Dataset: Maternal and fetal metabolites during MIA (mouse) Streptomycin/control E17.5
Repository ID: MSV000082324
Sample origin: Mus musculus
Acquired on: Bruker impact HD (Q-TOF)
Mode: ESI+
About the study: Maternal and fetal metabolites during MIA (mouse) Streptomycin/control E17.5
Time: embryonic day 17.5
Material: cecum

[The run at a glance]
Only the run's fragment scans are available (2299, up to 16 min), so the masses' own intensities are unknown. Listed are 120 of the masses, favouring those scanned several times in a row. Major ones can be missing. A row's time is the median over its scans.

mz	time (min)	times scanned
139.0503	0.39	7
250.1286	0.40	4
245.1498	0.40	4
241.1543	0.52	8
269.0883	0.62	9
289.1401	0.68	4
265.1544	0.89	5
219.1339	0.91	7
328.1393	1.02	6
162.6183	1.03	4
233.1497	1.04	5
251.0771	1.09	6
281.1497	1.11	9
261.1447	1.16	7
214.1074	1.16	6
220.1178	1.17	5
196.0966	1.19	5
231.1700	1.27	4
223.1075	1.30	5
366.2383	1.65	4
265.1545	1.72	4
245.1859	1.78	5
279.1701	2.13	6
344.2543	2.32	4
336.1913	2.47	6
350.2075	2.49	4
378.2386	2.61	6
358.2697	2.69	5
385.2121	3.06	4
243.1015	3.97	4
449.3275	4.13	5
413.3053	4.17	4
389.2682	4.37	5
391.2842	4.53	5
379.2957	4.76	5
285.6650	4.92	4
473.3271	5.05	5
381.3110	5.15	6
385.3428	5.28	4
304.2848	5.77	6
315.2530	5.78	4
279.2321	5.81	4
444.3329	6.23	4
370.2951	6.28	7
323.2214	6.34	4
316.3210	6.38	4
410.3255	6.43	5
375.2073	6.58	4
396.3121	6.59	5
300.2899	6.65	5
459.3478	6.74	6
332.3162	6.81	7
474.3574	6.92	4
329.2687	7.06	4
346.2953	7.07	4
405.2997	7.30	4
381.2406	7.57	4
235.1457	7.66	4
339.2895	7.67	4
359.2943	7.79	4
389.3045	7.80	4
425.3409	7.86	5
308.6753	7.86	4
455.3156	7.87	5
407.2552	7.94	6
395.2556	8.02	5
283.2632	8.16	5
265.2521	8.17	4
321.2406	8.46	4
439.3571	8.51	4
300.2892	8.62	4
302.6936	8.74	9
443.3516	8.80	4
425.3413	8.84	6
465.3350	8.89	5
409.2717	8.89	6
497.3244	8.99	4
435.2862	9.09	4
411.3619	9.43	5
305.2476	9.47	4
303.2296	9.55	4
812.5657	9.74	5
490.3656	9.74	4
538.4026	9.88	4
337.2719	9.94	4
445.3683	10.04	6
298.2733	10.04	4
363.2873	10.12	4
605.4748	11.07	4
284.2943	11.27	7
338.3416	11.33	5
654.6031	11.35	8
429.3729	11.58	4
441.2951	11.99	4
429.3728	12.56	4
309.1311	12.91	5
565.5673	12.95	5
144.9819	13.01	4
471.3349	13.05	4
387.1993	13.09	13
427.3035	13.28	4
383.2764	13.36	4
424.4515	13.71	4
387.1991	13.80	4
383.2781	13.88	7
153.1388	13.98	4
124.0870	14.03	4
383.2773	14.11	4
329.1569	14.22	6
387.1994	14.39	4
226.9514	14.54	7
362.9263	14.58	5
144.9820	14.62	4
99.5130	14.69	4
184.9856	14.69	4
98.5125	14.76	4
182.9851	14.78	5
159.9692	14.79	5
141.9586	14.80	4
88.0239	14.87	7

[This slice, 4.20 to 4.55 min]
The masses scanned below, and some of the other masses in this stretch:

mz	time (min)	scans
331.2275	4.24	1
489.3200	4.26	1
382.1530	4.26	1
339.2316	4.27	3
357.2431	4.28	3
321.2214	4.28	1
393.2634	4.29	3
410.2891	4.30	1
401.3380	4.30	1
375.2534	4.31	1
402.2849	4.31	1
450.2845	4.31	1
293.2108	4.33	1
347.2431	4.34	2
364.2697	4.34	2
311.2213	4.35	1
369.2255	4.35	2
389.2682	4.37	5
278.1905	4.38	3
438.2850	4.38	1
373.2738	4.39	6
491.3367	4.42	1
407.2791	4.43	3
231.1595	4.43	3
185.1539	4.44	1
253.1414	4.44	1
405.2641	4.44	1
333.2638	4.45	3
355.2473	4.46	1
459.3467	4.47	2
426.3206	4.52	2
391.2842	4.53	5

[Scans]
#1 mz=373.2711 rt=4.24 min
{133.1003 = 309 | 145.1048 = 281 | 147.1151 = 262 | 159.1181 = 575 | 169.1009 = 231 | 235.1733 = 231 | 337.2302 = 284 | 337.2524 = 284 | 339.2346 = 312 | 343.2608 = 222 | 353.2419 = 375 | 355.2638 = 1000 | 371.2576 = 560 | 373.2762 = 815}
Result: Ion formula C24H37O3+; adduct and structure open. This scan alone may not settle the call.

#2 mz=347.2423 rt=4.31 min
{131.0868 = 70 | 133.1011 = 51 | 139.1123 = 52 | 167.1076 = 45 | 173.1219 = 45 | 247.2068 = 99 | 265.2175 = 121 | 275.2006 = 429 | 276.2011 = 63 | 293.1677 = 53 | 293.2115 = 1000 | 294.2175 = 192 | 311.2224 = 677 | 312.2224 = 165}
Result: C18H35O6+; most likely C18H34O6 as [M+H]+. No structure assigned. Confidence 0.97.
Structure candidates for C18H34O6 [M+H]+, most likely first:
  Phloionic acid, O=C(O)CCCCCCCC(O)C(O)CCCCCCCC(=O)O 0.46
  13-(2,3-dihydroxycyclopentyl)-6,7-dihydroxytridecanoic acid, O=C(O)CCCCC(O)C(O)CCCCCCC1CCC(O)C1O 0.03
  none of these 0.51
Fragment ions:
  m/z 131.0868 C10H11+
  m/z 133.1011 C10H13+
  m/z 139.1123 C9H15O+
  m/z 167.1076 C10H15O2+
  m/z 247.2068 C17H27O+
  m/z 265.2175 C17H29O2+
  m/z 275.2006 C18H27O2+
  m/z 293.2115 C18H29O3+ (loss of 3 H2O)
  m/z 311.2224 C18H31O4+ (loss of 2 H2O)

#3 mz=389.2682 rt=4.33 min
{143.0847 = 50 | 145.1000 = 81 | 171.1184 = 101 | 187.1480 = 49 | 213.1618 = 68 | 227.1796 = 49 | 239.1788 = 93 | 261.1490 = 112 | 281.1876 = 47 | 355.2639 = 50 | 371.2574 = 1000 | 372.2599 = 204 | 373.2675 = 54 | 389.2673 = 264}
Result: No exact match. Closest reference: cholic acid, CC(CCC(=O)O)C1CCC2C3C(O)CC4CC(O)CCC4(C)C3CC(O)C12C ([M+H-2H2O]+ 373.2737), shifted by +15.9949 (+O). (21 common, 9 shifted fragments) Ion formula C24H37O4+. The link is tentative.
Fragment ions:
  m/z 143.0847 C11H11+
  m/z 145.1000 C11H13+
  m/z 187.1480 C14H19+
  m/z 227.1796 C17H23+
  m/z 239.1788 C18H23+
  m/z 261.1490 C16H21O3+
  m/z 371.2574 C24H35O3+ (loss of H2O)
  m/z 389.2673 C24H37O4+ precursor

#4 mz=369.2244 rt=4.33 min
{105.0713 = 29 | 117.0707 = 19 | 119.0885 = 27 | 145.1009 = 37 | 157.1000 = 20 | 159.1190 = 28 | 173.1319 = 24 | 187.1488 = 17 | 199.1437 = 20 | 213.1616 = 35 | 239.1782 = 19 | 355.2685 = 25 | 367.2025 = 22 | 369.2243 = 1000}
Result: Comes out with scan 2, and the two masses fit one molecule, C18H34O6, as [M+H]+ there and [M+Na]+ here. The ion is then C18H34NaO6+.

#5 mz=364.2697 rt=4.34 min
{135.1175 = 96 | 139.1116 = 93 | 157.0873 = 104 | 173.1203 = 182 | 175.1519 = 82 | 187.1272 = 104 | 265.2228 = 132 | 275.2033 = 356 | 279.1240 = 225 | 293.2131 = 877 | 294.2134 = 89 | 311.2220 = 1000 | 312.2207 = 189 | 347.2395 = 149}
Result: Elutes with scan 2, and the two masses fit one molecule, C18H34O6, as [M+H]+ there and [M+NH4]+ here. The ion is then C18H38NO6+.
Structure candidates for C18H34O6 [M+NH4]+, most likely first:
  Phloionic acid, O=C(O)CCCCCCCC(O)C(O)CCCCCCCC(=O)O 0.38
  none of these 0.62
Fragment ions:
  m/z 135.1175 C10H15+
  m/z 139.1116 C9H15O+
  m/z 157.0873 C8H13O3+
  m/z 293.2131 C18H29O3+
  m/z 311.2220 C18H31O4+ (loss of 2 H2O + NH3)

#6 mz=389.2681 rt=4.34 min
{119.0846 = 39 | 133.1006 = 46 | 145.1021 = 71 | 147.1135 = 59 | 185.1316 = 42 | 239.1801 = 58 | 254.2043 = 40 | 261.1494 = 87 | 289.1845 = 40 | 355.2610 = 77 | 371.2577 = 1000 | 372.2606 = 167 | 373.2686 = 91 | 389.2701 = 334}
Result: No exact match. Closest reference: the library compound, CC(CCCC(=O)O)C1CCC2C3C(O)CC4CC(O)CCC4(C)C3CC(O)C12C ([M+H-2H2O]+ 387.2894), shifted by +1.9793 (+O -CH2). (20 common, 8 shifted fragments) Ion formula C24H37O4+. The scaffold is a hypothesis.
Fragment ions:
  m/z 119.0846 C9H11+
  m/z 133.1006 C10H13+
  m/z 145.1021 C11H13+
  m/z 185.1316 C14H17+
  m/z 239.1801 C18H23+
  m/z 261.1494 C16H21O3+
  m/z 371.2577 C24H35O3+ (loss of H2O)
  m/z 389.2701 C24H37O4+ precursor

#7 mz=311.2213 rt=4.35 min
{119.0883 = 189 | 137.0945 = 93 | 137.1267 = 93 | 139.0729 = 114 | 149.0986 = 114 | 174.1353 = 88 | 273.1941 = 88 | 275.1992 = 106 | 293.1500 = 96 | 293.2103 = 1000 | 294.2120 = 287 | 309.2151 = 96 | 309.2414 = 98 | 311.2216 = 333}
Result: Comes out with scan 2, and the two masses fit one molecule, C18H34O6, as [M+H]+ there and [M+H-2H2O]+ here. That would make the ion C18H31O4+.
Fragment ions:
  m/z 275.1992 C18H27O2+ (loss of 2 H2O)
  m/z 293.2103 C18H29O3+ (loss of H2O)
  m/z 311.2216 C18H31O4+ precursor

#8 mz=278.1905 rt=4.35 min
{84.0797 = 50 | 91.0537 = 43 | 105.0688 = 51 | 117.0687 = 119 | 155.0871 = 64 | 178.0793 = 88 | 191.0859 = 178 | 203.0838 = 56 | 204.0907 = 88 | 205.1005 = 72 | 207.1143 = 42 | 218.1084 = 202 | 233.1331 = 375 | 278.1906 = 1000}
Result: Ion formula C20H24N+; adduct and structure open. Confidence 1.00. Class: Dibenzocycloheptenes.
Fragment ions:
  m/z 84.0797 C5H10N+
  m/z 91.0537 C7H7+
  m/z 105.0688 C8H9+
  m/z 117.0687 C9H9+
  m/z 191.0859 C15H11+ (loss of C5H13N)
  m/z 205.1005 C16H13+ (loss of C4H11N)
  m/z 233.1331 C18H17+ (loss of C2H7N)
  m/z 278.1906 C20H24N+ precursor

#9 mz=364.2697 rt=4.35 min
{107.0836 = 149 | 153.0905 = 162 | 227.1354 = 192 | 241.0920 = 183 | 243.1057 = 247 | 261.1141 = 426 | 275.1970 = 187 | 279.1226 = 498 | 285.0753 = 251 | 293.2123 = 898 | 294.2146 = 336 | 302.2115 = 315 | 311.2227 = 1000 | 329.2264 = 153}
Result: Comes out with scan 2, and together they fit one molecule, C18H34O6, as [M+H]+ there and [M+NH4]+ here. So this ion is probably C18H38NO6+.

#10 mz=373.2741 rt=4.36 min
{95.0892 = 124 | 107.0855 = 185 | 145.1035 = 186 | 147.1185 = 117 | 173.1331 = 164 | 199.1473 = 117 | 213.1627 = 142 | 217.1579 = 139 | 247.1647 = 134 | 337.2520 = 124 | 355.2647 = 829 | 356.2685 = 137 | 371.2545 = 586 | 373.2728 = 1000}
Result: Ion formula C24H37O3+; adduct and structure open. Confidence 0.93.
Fragment ions:
  m/z 107.0855 C8H11+
  m/z 173.1331 C13H17+
  m/z 199.1473 C15H19+
  m/z 213.1627 C16H21+
  m/z 217.1579 C15H21O+
  m/z 337.2520 C24H33O+ (loss of 2 H2O)
  m/z 355.2647 C24H35O2+ (loss of H2O)
  m/z 373.2728 C24H37O3+ precursor

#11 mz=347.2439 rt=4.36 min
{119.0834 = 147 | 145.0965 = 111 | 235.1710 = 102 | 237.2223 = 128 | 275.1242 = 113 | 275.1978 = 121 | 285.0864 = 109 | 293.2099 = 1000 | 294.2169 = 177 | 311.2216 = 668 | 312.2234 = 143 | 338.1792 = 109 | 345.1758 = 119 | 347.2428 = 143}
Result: C18H35O6+; most likely C18H34O6 as [M+H]+. No structure assigned. Confidence 0.83.
Structure candidates for C18H34O6 [M+H]+, most likely first:
  Phloionic acid, O=C(O)CCCCCCCC(O)C(O)CCCCCCCC(=O)O 0.38
  none of these 0.62
Fragment ions:
  m/z 235.1710 C15H23O2+
  m/z 237.2223 C16H29O+
  m/z 293.2099 C18H29O3+ (loss of 3 H2O)
  m/z 311.2216 C18H31O4+ (loss of 2 H2O)
  m/z 347.2428 C18H35O6+ precursor

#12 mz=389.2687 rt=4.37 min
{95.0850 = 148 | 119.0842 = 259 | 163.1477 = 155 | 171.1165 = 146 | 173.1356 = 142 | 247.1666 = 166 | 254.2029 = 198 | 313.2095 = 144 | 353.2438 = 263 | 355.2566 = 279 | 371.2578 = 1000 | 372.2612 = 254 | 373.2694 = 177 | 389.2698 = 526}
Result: Ion formula C24H37O4+; adduct and structure open. Confidence 1.00. Class: Steroids and steroid derivatives.
Structure candidates for C24H36O4 [M+H]+, most likely first:
  3,12-Diketocholanic acid, CC(CCC(=O)O)C1CCC2C3CCC4CC(=O)CCC4(C)C3CC(=O)C12C 0.32
  3beta-Hydroxy-7-oxochol-5-en-24-oic Acid, CC(CCC(=O)O)C1CCC2C3C(=O)C=C4CC(O)CCC4(C)C3CCC12C 0.03
  none of these 0.65
Fragment ions:
  m/z 95.0850 C7H11+
  m/z 119.0842 C9H11+
  m/z 163.1477 C12H19+
  m/z 171.1165 C13H15+
  m/z 371.2578 C24H35O3+ (loss of H2O)
  m/z 389.2698 C24H37O4+ precursor

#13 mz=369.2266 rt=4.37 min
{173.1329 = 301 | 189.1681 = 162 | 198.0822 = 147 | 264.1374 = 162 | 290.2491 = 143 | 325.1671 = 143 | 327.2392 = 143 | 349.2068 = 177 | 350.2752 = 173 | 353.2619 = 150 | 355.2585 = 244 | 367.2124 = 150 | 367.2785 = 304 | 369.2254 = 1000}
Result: Elutes with scan 2, and together they fit one molecule, C18H34O6, as [M+H]+ there and [M+Na]+ here. That would make the ion C18H34NaO6+.

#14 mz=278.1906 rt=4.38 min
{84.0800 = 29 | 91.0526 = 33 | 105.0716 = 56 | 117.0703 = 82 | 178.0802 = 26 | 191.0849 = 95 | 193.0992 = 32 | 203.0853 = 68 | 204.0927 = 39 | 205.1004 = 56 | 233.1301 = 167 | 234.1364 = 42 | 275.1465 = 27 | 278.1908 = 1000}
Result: Ion formula C20H24N+; adduct and structure open. This scan alone may not settle the call.

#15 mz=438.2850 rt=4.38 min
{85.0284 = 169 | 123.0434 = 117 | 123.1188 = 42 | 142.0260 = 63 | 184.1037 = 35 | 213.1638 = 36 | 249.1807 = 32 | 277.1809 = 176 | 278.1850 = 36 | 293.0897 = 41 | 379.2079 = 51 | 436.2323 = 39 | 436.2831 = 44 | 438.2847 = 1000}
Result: Best ion formula, uncertain: C24H40NO6+.

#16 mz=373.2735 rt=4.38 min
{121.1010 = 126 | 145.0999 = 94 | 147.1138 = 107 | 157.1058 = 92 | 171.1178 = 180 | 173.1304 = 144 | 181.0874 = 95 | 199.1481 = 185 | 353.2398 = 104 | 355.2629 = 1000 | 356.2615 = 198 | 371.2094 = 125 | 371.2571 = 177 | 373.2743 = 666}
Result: Ion formula C24H37O3+; adduct and structure open. Confidence 0.99. Class: Steroids and steroid derivatives.
Fragment ions:
  m/z 121.1010 C9H13+
  m/z 145.0999 C11H13+
  m/z 171.1178 C13H15+
  m/z 181.0874 C10H13O3+
  m/z 199.1481 C15H19+
  m/z 355.2629 C24H35O2+ (loss of H2O)
  m/z 373.2743 C24H37O3+ precursor

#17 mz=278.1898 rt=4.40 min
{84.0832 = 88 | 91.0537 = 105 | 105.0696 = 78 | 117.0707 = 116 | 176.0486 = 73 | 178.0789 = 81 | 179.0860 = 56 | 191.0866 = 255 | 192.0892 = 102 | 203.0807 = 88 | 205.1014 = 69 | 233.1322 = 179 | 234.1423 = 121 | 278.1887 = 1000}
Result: Ion formula C20H24N+; adduct and structure open.

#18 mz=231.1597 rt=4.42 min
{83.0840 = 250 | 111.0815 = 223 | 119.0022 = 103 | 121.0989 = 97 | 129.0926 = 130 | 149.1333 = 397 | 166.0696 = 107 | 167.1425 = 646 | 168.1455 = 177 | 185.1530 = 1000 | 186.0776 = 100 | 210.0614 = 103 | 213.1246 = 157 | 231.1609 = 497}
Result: C12H23O4+; most likely C12H22O4 as [M+H]+. No structure assigned. Confidence 0.81.
Fragment ions:
  m/z 111.0815 C7H11O+
  m/z 149.1333 C11H17+
  m/z 167.1425 C11H19O+ (loss of CH2O2 + H2O)
  m/z 185.1530 C11H21O2+ (loss of CH2O2)
  m/z 231.1609 C12H23O4+ precursor

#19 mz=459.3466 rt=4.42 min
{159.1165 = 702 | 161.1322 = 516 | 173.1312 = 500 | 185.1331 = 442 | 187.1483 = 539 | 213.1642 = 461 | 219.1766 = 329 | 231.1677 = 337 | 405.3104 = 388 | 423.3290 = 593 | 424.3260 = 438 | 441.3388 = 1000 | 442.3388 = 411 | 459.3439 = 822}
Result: Ion formula C29H47O4+; adduct and structure open. Confidence 0.95.
Fragment ions:
  m/z 159.1165 C12H15+
  m/z 161.1322 C12H17+
  m/z 173.1312 C13H17+
  m/z 185.1331 C14H17+
  m/z 187.1483 C14H19+
  m/z 213.1642 C16H21+
  m/z 423.3290 C29H43O2+ (loss of 2 H2O)
  m/z 441.3388 C29H45O3+ (loss of H2O)
  m/z 459.3439 C29H47O4+ precursor

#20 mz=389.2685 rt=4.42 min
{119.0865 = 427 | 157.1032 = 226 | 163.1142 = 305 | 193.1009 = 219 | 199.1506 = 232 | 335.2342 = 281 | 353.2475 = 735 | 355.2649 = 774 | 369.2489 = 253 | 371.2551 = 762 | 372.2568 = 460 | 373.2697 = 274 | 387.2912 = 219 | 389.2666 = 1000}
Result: Ion formula C24H37O4+; adduct and structure open.

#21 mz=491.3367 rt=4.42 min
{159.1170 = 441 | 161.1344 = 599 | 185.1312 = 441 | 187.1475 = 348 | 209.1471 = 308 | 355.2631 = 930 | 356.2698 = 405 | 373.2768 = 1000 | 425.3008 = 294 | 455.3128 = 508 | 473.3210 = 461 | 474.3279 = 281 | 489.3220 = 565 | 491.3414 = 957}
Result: Ion formula C29H47O6+; adduct and structure open.

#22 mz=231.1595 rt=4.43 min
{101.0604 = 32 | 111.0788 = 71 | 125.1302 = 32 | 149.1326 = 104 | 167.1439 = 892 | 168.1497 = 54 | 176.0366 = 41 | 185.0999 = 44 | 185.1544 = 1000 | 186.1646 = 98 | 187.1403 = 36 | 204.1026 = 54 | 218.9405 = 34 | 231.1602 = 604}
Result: C12H23O4+; most likely C12H22O4 as [M+H]+. No structure assigned. Confidence 0.86.
Fragment ions:
  m/z 149.1326 C11H17+
  m/z 167.1439 C11H19O+ (loss of CH2O2 + H2O)
  m/z 185.1544 C11H21O2+ (loss of CH2O2)
  m/z 231.1602 C12H23O4+ precursor

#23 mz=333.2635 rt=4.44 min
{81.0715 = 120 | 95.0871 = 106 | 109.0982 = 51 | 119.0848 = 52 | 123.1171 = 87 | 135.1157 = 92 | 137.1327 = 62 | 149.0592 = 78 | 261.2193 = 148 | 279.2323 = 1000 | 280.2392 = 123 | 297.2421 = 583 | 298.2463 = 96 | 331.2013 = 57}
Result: C18H37O5+; most likely C18H36O5 as [M+H]+. No structure assigned. Confidence 0.96. Class: Fatty Acyls.
Fragment ions:
  m/z 119.0848 C9H11+
  m/z 123.1171 C9H15+
  m/z 135.1157 C10H15+
  m/z 137.1327 C10H17+
  m/z 261.2193 C18H29O+
  m/z 279.2323 C18H31O2+ (loss of 3 H2O)
  m/z 297.2421 C18H33O3+ (loss of 2 H2O)

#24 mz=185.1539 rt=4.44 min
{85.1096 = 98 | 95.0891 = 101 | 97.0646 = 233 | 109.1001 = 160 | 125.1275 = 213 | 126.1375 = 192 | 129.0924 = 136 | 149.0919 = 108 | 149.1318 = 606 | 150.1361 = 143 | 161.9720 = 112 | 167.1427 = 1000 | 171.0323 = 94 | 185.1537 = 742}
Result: C11H21O2+; most likely C11H20O2 as [M+H]+. No structure assigned. Confidence 0.90. Class: Lactones.
Structure candidates for C11H20O2 [M+H]+, most likely first:
  delta-Undecalactone, CCCCCCC1CCCC(=O)O1 0.22
  CCCCCCC1(C)CCC(=O)O1 0.09
  gamma-Undecalactone, CCCCCCCC1CCC(=O)O1 0.08
  9-Methyldecano-4-lactone, CC(C)CCCCC1CCC(=O)O1 0.03
  none of these 0.58
Fragment ions:
  m/z 97.0646 C6H9O+ (loss of C5H12O)
  m/z 109.1001 C8H13+ (loss of C3H8O2)
  m/z 129.0924 C7H13O2+ (loss of C4H8)
  m/z 149.1318 C11H17+ (loss of 2 H2O)
  m/z 167.1427 C11H19O+ (loss of H2O)
  m/z 185.1537 C11H21O2+ precursor

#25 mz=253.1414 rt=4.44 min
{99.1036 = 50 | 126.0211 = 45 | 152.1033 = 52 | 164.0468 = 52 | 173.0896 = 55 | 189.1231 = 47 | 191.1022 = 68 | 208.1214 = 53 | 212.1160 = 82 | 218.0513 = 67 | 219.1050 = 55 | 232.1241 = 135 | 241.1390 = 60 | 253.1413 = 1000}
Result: Comes out with scan 18, and the two masses fit one molecule, C12H22O4, as [M+H]+ there and [M+Na]+ here. So this ion is probably C12H22NaO4+.

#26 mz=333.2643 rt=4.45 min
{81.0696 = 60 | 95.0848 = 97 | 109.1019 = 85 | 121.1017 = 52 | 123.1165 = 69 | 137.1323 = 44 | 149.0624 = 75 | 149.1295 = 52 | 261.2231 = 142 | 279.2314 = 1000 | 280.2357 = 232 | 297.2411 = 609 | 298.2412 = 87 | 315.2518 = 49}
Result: C18H37O5+; most likely C18H36O5 as [M+H]+. No structure assigned. Confidence 0.97.
Fragment ions:
  m/z 81.0696 C6H9+
  m/z 95.0848 C7H11+
  m/z 109.1019 C8H13+
  m/z 121.1017 C9H13+
  m/z 123.1165 C9H15+
  m/z 137.1323 C10H17+
  m/z 261.2231 C18H29O+
  m/z 279.2314 C18H31O2+ (loss of 3 H2O)
  m/z 297.2411 C18H33O3+ (loss of 2 H2O)
  m/z 315.2518 C18H35O4+ (loss of H2O)

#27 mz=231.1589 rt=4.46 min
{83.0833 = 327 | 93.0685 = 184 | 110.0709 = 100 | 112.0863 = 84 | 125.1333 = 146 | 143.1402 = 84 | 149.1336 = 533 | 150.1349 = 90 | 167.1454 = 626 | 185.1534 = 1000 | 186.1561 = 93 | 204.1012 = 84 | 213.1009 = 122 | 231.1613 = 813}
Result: C12H23O4+; most likely C12H22O4 as [M+H]+. No structure assigned. Confidence 0.90.
Fragment ions:
  m/z 125.1333 C9H17+
  m/z 149.1336 C11H17+
  m/z 185.1534 C11H21O2+ (loss of CH2O2)
  m/z 231.1613 C12H23O4+ precursor

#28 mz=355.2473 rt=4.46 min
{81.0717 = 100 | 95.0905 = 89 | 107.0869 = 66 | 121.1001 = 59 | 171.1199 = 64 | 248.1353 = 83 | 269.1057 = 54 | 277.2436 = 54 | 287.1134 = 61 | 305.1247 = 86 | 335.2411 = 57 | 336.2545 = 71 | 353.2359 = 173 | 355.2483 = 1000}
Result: Comes out with scan 23, and the two masses fit one molecule, C18H36O5, as [M+H]+ there and [M+Na]+ here. That would make the ion C18H36NaO5+.

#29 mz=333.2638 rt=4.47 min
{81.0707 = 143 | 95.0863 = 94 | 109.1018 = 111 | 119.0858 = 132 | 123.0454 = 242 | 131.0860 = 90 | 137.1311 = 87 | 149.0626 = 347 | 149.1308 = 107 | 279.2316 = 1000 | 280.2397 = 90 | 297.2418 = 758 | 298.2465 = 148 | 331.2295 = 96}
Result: C18H37O5+; most likely C18H36O5 as [M+H]+. No structure assigned. Confidence 0.92. Class: Fatty Acyls.
Fragment ions:
  m/z 81.0707 C6H9+
  m/z 95.0863 C7H11+
  m/z 109.1018 C8H13+
  m/z 119.0858 C9H11+
  m/z 123.0454 C7H7O2+
  m/z 131.0860 C10H11+
  m/z 279.2316 C18H31O2+ (loss of 3 H2O)
  m/z 297.2418 C18H33O3+ (loss of 2 H2O)

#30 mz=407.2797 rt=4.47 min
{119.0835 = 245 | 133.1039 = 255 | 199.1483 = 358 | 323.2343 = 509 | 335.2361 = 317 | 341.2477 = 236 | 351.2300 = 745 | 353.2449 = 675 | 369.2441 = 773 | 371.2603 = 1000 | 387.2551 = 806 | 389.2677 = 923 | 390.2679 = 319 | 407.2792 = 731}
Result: Ion formula C24H39O5+; adduct and structure open.

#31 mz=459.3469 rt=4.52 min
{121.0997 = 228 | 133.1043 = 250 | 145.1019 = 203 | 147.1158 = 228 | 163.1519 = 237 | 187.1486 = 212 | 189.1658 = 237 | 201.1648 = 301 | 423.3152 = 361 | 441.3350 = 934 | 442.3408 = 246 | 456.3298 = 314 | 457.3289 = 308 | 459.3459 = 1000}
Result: Ion formula C29H47O4+; adduct and structure open.

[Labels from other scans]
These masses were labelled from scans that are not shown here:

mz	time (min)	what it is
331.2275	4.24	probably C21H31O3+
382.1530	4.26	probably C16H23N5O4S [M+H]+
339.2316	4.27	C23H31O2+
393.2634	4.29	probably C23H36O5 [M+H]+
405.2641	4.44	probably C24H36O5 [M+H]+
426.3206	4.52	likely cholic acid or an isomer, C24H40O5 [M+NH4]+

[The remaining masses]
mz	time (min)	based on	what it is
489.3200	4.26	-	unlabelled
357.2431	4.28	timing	probably [M+H-2H2O]+ of the molecule that gives 393.2634 (C23H36O5)
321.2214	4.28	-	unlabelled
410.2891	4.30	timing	probably [M+NH4]+ of the molecule that gives 393.2634 (C23H36O5)
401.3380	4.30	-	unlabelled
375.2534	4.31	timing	probably [M+H-H2O]+ of the molecule that gives 393.2634 (C23H36O5)
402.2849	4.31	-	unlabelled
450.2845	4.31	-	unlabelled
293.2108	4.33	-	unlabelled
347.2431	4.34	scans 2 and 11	probably C18H34O6 [M+H]+
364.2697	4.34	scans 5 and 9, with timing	probably [M+NH4]+ of the molecule that gives 347.2431 (C18H34O6)
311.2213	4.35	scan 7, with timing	probably [M+H-2H2O]+ of the molecule that gives 347.2431 (C18H34O6)
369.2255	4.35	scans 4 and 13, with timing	probably [M+Na]+ of the molecule that gives 347.2431 (C18H34O6)
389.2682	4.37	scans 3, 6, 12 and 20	C24H37O4+
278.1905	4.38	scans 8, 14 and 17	C20H24N+
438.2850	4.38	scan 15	tentatively C24H40NO6+
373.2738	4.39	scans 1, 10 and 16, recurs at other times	probably C24H37O3+ (perhaps background, or a peak's tail)
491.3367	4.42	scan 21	probably C29H47O6+
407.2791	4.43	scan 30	probably C24H39O5+
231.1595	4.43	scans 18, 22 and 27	probably C12H22O4 [M+H]+
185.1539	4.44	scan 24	probably C11H20O2 [M+H]+
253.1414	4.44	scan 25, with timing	probably [M+Na]+ of the molecule that gives 231.1595 (C12H22O4)
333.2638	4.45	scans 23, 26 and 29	probably C18H36O5 [M+H]+
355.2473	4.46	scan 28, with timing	probably [M+Na]+ of the molecule that gives 333.2638 (C18H36O5)
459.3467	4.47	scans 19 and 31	C29H47O4+
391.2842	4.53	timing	probably [M+H-H2O]+ of the molecule that gives 426.3206 (likely cholic acid or an isomer)

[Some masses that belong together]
- At 4.29 min, 4 masses probably come from one molecule, C23H36O5: 393.2634 [M+H]+, 410.2891 [M+NH4]+, 375.2534 [M+H-H2O]+ and 357.2431 [M+H-2H2O]+.
- At 4.34 min, 4 masses probably come from one molecule, C18H34O6: 347.2431 [M+H]+, 369.2255 [M+Na]+, 364.2697 [M+NH4]+ and 311.2213 [M+H-2H2O]+.
- At 4.43 min, 2 masses probably come from one molecule, C12H22O4: 231.1595 [M+H]+ and 253.1414 [M+Na]+.
- At 4.45 min, 2 masses probably come from one molecule, C18H36O5: 333.2638 [M+H]+ and 355.2473 [M+Na]+.
- At 4.52 min, 2 masses probably come from one molecule, likely cholic acid or an isomer (C24H40O5): 426.3206 [M+NH4]+ and 391.2842 [M+H-H2O]+.